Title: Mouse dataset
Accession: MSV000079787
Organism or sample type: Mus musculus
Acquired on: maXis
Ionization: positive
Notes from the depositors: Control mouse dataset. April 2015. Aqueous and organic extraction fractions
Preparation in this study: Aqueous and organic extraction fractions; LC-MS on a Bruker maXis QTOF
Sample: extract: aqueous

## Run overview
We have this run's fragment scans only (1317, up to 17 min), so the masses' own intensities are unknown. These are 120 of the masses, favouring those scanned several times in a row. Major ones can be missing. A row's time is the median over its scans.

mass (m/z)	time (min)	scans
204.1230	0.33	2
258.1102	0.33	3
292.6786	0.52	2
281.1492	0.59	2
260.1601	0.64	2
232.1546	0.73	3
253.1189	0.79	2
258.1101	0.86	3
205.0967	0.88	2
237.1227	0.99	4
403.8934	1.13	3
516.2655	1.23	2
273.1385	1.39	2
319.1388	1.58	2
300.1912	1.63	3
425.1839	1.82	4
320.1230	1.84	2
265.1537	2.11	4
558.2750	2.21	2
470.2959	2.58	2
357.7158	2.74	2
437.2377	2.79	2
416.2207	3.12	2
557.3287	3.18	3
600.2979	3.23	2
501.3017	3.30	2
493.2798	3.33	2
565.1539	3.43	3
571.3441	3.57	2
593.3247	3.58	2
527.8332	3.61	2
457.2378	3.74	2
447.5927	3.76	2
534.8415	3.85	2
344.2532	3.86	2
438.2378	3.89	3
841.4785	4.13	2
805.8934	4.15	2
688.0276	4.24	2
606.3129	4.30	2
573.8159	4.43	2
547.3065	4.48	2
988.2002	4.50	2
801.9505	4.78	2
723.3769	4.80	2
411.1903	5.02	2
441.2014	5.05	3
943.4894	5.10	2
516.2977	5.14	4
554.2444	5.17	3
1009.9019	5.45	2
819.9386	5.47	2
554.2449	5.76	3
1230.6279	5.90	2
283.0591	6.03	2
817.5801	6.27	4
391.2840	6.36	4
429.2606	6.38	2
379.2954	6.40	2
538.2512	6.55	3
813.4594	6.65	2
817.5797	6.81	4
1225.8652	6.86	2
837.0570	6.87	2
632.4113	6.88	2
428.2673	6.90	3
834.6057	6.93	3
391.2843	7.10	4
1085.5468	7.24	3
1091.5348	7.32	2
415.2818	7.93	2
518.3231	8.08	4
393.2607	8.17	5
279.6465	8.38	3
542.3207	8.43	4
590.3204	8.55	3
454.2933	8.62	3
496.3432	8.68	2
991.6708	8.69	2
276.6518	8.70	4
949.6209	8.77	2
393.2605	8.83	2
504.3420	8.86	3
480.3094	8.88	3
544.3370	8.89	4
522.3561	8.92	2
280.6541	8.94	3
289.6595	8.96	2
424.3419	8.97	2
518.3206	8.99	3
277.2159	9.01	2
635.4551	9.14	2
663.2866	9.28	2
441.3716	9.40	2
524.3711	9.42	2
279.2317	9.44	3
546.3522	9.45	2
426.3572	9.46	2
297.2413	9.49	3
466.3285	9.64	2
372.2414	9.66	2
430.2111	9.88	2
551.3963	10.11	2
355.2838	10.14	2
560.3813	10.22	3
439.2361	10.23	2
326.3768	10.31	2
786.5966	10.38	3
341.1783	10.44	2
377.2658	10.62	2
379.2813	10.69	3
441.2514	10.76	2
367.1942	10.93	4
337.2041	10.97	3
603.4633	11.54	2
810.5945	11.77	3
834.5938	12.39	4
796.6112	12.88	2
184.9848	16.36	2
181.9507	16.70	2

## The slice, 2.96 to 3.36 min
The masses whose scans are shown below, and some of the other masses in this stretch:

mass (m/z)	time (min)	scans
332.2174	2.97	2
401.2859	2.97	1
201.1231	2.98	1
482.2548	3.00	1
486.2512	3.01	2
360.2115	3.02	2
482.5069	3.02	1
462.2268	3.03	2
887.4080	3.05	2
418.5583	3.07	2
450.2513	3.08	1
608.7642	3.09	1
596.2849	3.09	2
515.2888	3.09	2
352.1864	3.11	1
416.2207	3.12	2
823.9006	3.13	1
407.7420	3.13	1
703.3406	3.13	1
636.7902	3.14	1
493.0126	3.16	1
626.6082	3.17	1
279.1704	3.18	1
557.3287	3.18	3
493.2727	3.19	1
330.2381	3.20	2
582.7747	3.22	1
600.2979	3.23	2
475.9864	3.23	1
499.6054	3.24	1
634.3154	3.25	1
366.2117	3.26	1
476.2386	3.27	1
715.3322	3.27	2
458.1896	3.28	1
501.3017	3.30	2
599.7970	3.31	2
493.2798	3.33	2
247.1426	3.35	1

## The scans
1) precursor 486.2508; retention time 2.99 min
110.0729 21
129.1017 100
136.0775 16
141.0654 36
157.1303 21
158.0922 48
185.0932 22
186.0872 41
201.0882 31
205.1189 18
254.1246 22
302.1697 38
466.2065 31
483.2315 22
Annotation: By mass alone: 141.0654 C6H9N2O2+.

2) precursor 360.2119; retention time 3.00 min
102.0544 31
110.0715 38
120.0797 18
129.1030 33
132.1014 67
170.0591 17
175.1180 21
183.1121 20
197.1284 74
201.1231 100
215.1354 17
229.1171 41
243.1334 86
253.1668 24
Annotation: C16H30N3O6+; most likely C16H29N3O6 as [M+H]+. No structure assigned. Confidence 0.98.
Ranked candidates for C16H29N3O6 [M+H]+: Val-Glu-Leu, CC(C)CC(NC(=O)C(CCC(=O)O)NC(=O)C(N)C(C)C)C(=O)O 0.06; Val-Glu-Ile, CCC(C)C(NC(=O)C(CCC(=O)O)NC(=O)C(N)C(C)C)C(=O)O 0.05; Glu-Val-Leu, CC(C)CC(NC(=O)C(NC(=O)C(N)CCC(=O)O)C(C)C)C(=O)O 0.04; Leu-Glu-Val, CC(C)CC(N)C(=O)NC(CCC(=O)O)C(=O)NC(C(=O)O)C(C)C 0.03; none of these 0.82
Peaks: 253.1668 C14H23NO3+•; 243.1334 C11H19N2O4+ loss of C5H11NO2; 229.1171 C10H17N2O4+ loss of C6H13NO2; 201.1231 C9H17N2O3+ loss of C7H13NO3; 197.1284 C10H17N2O2+ loss of C6H13NO4; 183.1121 C9H15N2O2+ loss of C7H15NO4; 170.0591 C11H8NO+; 132.1014 C6H14NO2+; 110.0715 C5H8N3+; 102.0544 C4H8NO2+

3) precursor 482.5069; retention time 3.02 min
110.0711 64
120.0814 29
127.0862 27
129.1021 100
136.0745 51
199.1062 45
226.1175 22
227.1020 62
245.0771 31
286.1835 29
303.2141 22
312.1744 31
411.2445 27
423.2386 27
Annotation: No annotation.

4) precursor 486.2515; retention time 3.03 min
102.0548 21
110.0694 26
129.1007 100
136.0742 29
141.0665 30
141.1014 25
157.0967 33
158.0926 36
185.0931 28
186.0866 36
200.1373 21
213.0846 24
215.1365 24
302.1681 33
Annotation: By mass alone: 102.0548 C4H8NO2+.

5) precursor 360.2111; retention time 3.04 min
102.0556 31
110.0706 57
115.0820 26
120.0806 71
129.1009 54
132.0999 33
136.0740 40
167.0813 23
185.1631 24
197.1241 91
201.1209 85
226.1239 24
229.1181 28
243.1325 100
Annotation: Best ion formula, uncertain: C16H30N3O6+. This scan alone may not settle the call.

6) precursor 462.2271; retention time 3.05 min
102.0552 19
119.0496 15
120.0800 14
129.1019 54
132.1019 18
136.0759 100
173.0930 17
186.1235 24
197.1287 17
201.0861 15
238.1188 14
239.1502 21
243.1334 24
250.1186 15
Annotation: By mass alone: 136.0759 C8H10NO+, 102.0552 C4H8NO2+. Possible markers: 136.0759 (tyrosine immonium).

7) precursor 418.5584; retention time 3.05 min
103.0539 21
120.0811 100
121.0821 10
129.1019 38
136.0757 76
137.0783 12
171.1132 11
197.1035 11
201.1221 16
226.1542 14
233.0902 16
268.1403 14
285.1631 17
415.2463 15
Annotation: By mass alone: 103.0539 C8H7+.

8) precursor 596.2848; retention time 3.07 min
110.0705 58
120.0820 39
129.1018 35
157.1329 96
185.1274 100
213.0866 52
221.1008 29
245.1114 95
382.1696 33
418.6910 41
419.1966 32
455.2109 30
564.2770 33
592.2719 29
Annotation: By mass alone: 110.0705 C5H8N3+. Possible markers: 110.0705 (histidine immonium).

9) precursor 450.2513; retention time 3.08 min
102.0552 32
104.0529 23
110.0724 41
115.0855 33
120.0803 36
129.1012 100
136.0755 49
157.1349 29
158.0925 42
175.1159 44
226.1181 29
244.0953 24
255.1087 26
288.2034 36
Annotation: By mass alone: 115.0855 C5H11N2O+, 102.0552 C4H8NO2+.

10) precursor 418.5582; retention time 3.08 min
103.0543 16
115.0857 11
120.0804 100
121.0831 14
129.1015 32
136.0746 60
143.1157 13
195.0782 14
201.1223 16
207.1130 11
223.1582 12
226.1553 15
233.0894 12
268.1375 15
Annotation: By mass alone: 115.0857 C5H11N2O+, 103.0543 C8H7+.

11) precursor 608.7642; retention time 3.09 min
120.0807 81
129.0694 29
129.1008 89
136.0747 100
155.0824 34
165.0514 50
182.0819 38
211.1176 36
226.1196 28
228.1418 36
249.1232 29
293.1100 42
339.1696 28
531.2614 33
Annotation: By mass alone: 129.0694 C10H9+.

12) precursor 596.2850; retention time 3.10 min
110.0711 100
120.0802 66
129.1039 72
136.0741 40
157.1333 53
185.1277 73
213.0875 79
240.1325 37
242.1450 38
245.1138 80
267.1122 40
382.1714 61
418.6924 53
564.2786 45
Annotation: Unassigned.

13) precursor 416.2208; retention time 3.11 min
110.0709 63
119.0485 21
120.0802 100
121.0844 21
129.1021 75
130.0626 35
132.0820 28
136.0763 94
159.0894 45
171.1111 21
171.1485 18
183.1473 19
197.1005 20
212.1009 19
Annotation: By mass alone: 136.0763 C8H10NO+. Possible markers: 136.0763 (tyrosine immonium).

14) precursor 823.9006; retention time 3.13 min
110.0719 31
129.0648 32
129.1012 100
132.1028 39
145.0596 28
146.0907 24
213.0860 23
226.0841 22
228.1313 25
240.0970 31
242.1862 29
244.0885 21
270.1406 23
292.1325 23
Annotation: By mass alone: 145.0596 C5H9N2O3+, 132.1028 C6H14NO2+.

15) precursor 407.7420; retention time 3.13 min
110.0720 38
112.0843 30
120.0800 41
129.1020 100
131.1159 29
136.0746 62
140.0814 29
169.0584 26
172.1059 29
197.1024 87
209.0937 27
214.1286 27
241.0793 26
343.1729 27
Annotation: Unknown.

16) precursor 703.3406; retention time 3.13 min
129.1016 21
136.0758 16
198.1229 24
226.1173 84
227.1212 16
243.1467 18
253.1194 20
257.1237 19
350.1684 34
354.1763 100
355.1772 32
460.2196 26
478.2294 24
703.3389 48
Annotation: C32H47N8O10+; most likely C32H46N8O10 as [M+H]+. No structure assigned. Confidence 0.92.
Ranked candidates for C32H46N8O10 [M+H]+: NC(=O)CCC(NC(=O)C1CCCN1)C(=O)NC(CCC(N)=O)C(=O)N1CCCC1C(=O)NC(CO)C(=O)NC(Cc1ccccc1)C(=O)O (in silico) 0.13; none of these 0.87
Peaks: 703.3389 precursor; 478.2294 C22H32N5O7+; 226.1173 C10H16N3O3+; 198.1229 C9H16N3O2+; 136.0758 C8H10NO+

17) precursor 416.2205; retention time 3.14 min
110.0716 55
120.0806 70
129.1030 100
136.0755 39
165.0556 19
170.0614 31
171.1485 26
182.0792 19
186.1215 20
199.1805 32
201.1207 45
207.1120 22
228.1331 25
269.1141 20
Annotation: No annotation.

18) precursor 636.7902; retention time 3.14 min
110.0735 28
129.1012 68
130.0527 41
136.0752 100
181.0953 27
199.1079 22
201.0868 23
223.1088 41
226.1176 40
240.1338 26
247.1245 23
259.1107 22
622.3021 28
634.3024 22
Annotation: Unknown.

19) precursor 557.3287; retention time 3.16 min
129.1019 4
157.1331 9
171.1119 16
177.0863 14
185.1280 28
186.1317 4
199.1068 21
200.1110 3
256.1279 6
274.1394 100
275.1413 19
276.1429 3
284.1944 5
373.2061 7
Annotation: C25H45N6O8+; most likely C25H44N6O8 as [M+H]+. No structure assigned. Confidence 0.98.
Peaks: 373.2061 C16H29N4O6+ loss of C9H16N2O2; 274.1394 C11H20N3O5+; 256.1279 C11H18N3O4+; 199.1068 C9H15N2O3+; 185.1280 C9H17N2O2+; 177.0863 C6H13N2O4+; 171.1119 C8H15N2O2+; 157.1331 C8H17N2O+

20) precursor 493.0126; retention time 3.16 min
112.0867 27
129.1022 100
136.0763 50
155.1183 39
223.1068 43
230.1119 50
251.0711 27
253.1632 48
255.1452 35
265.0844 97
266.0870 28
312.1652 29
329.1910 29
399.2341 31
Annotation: By mass alone: 155.1183 C8H15N2O+, 136.0763 C8H10NO+. Possible markers: 136.0763 (tyrosine immonium).

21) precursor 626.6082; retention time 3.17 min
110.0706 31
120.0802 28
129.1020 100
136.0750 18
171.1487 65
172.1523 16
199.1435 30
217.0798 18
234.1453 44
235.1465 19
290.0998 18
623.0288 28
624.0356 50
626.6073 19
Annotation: By mass alone: 110.0706 C5H8N3+. Possible markers: 110.0706 (histidine immonium).

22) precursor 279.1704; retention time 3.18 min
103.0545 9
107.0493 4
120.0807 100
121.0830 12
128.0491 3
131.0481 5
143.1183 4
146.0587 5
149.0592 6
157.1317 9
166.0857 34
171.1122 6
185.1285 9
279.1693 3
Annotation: C15H23N2O3+; most likely C15H22N2O3 as [M+H]+. No structure assigned. Confidence 0.92.
Ranked candidates for C15H22N2O3 [M+H]+: H-Leu-Phe-OH, CC(C)CC(N)C(=O)NC(Cc1ccccc1)C(=O)O 0.06; 2-(pentylcarbamoylamino)-3-phenylpropanoic acid, CCCCCNC(=O)NC(Cc1ccccc1)C(=O)O 0.04; 2-(3-methylbutylcarbamoylamino)-3-phenylpropanoic acid, CC(C)CCNC(=O)NC(Cc1ccccc1)C(=O)O 0.04; H-Ile-Phe, CCC(C)C(N)C(=O)NC(Cc1ccccc1)C(=O)O 0.03; none of these 0.83
Peaks: 279.1693 precursor; 185.1285 C9H17N2O2+ loss of C6H6O; 171.1122 C8H15N2O2+ loss of C7H8O; 166.0857 C9H12NO2+ loss of C6H11NO; 149.0592 C9H9O2+ loss of C6H14N2O; 143.1183 C7H15N2O+ loss of C8H8O2; 131.0481 C9H7O+ loss of C6H16N2O2; 103.0545 C8H7+ loss of C7H16N2O3

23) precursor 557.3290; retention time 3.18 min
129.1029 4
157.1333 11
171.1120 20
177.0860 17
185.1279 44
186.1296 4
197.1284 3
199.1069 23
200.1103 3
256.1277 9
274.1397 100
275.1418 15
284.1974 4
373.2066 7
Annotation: C25H45N6O8+; most likely C25H44N6O8 as [M+H]+. No structure assigned. Confidence 0.98.
Peaks: 373.2066 C16H29N4O6+ loss of C9H16N2O2; 284.1974 C14H26N3O3+; 274.1397 C11H20N3O5+; 256.1277 C11H18N3O4+; 199.1069 C9H15N2O3+; 185.1279 C9H17N2O2+; 177.0860 C6H13N2O4+; 171.1120 C8H15N2O2+; 157.1333 C8H17N2O+

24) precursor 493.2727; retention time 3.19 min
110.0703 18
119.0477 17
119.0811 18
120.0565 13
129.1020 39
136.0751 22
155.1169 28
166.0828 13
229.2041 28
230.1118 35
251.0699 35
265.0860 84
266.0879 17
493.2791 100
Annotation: By mass alone: 119.0811 C4H11N2O2+, 110.0703 C5H8N3+. Possible markers: 110.0703 (histidine immonium).

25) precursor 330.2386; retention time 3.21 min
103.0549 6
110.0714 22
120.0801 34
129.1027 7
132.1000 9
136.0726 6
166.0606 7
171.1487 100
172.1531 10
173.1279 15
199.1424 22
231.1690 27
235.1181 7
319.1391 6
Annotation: C16H32N3O4+; most likely C16H31N3O4 as [M+H]+. No structure assigned. Confidence 0.97.
Peaks: 231.1690 C11H23N2O3+ loss of C5H9NO; 199.1424 C10H19N2O2+ loss of C6H13NO2; 173.1279 C8H17N2O2+ loss of C8H15NO2; 171.1487 C9H19N2O+ loss of C7H13NO3; 166.0606 C7H8N3O2+; 110.0714 C5H8N3+; 103.0549 C8H7+

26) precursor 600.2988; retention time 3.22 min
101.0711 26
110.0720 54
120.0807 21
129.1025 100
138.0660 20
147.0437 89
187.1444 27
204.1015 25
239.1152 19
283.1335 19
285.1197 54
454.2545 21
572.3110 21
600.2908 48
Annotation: By mass alone: 101.0711 C4H9N2O+.

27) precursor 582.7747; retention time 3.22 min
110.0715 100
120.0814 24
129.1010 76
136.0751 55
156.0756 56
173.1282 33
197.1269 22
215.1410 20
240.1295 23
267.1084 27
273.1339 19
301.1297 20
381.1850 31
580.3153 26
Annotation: No confident match or formula.

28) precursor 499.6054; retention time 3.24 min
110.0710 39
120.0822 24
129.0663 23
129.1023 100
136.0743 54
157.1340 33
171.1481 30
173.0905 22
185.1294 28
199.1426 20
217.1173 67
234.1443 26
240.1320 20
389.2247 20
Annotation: By mass alone: 157.1340 C8H17N2O+.

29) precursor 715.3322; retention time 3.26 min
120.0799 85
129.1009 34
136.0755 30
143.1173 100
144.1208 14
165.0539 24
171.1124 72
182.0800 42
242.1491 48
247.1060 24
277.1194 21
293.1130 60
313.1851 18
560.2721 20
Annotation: Unassigned.

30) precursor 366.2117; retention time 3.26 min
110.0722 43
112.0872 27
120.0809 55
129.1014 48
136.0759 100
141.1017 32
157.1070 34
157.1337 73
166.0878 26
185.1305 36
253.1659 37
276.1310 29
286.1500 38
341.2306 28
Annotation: By mass alone: 157.1337 C8H17N2O+, 136.0759 C8H10NO+. Possible markers: 136.0759 (tyrosine immonium).

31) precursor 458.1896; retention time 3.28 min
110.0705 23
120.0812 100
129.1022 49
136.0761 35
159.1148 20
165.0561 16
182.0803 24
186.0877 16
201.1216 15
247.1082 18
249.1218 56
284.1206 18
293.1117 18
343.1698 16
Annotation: By mass alone: 136.0761 C8H10NO+, 110.0705 C5H8N3+. Possible markers: 136.0761 (tyrosine immonium), 110.0705 (histidine immonium).

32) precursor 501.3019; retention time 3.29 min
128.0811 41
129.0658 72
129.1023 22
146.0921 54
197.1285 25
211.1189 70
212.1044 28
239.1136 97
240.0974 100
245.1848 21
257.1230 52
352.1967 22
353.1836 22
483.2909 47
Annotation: C22H41N6O7+; most likely C22H40N6O7 as [M+H]+. No structure assigned. Confidence 0.88.
Peaks: 483.2909 C22H39N6O6+ loss of H2O; 352.1967 C16H26N5O4+ loss of C6H15NO3; 257.1230 C10H17N4O4+; 245.1848 C12H25N2O3+; 240.0974 C10H14N3O4+; 211.1189 C9H15N4O2+; 197.1285 C10H17N2O2+; 146.0921 C5H12N3O2+; 129.0658 C5H9N2O2+; 128.0811 C5H10N3O+

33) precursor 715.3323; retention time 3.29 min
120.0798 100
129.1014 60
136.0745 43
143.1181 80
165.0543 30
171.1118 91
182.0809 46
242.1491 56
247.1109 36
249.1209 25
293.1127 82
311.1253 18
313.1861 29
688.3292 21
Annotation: By mass alone: 143.1181 C7H15N2O+.

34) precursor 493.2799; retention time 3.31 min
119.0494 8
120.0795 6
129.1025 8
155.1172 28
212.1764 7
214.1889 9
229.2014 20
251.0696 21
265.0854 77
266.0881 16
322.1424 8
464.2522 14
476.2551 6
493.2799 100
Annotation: Tentatively O=C1C2c3cc(ccc3OC2c2ccc(O)cc2)C2CC(O)=NCCCN1CCCCNCCCN2 or a related isomer (C28H36N4O4, [M+H]+). Confidence 0.51.
Ranked candidates for C28H36N4O4 [M+H]+: O=C1C2c3cc(ccc3OC2c2ccc(O)cc2)C2CC(O)=NCCCN1CCCCNCCCN2 0.35; O=C1CC2NCCCNCCCCN(CCCN1)C(=O)C=Cc1ccc(O)c(c1)Oc1ccc2cc1 0.12; O=C1CC2NCCCNCCCCN(CCCN1)C(=O)C1c3c(cccc32)OC1c1ccc(O)cc1 0.11; O=C1CC2NCCCCNCCCN(CCCN1)C(=O)C1c3cc2ccc3OC1c1ccc(O)cc1 0.06; none of these 0.36
Peaks: 493.2799 precursor; 476.2551 C28H34N3O4+ loss of NH3; 464.2522 C27H34N3O4+ loss of CH3N; 322.1424 C20H20NO3+ loss of C8H17N3O; 265.0854 C17H13O3+; 251.0696 C16H11O3+; 229.2014 C11H25N4O+; 155.1172 C8H15N2O+; 119.0494 C8H7O+

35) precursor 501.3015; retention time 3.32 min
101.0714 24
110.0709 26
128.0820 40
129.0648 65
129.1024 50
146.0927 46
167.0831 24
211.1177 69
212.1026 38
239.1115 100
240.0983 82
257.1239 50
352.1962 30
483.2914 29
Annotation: C22H41N6O7+; most likely C22H40N6O7 as [M+H]+. No structure assigned. Confidence 0.88.
Peaks: 483.2914 C22H39N6O6+ loss of H2O; 352.1962 C16H26N5O4+ loss of C6H15NO3; 257.1239 C10H17N4O4+; 240.0983 C10H14N3O4+; 239.1115 C9H19O7+; 212.1026 C9H14N3O3+; 146.0927 C5H12N3O2+; 129.0648 C5H9N2O2+; 128.0820 C5H10N3O+; 110.0709 C5H8N3+; 101.0714 C4H9N2O+

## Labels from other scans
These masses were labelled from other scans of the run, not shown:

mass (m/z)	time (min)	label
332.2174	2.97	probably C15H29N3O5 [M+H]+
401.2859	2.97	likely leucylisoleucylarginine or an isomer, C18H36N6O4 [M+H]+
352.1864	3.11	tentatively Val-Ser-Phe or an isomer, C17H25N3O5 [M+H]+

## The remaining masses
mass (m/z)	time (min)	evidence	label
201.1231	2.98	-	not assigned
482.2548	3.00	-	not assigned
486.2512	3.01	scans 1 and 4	not assigned
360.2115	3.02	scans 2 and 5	probably C16H29N3O6 [M+H]+
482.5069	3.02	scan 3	not assigned
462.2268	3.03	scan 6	not assigned
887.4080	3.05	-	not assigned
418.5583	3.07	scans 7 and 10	not assigned
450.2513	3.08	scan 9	not assigned
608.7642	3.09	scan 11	not assigned
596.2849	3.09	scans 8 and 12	not assigned
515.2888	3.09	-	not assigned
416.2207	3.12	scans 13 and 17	not assigned
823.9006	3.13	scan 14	not assigned
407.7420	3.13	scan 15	not assigned
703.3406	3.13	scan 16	probably C32H46N8O10 [M+H]+
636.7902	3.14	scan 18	not assigned
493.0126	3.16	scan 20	not assigned
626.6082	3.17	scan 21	not assigned
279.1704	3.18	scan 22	probably C15H22N2O3 [M+H]+
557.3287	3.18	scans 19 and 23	probably C25H44N6O8 [M+H]+
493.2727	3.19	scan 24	not assigned
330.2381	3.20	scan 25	probably C16H31N3O4 [M+H]+
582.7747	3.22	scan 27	not assigned
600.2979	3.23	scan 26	not assigned
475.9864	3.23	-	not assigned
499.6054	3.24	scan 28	not assigned
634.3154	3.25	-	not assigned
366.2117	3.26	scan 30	not assigned
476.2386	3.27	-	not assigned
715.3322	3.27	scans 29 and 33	not assigned
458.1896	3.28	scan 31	not assigned
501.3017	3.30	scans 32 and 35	probably C22H40N6O7 [M+H]+
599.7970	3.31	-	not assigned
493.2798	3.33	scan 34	tentatively O=C1C2c3cc(ccc3OC2c2ccc(O)cc2)C2CC(O)=NCCCN1CCCCNCCCN2 or an isomer, C28H36N4O4 [M+H]+
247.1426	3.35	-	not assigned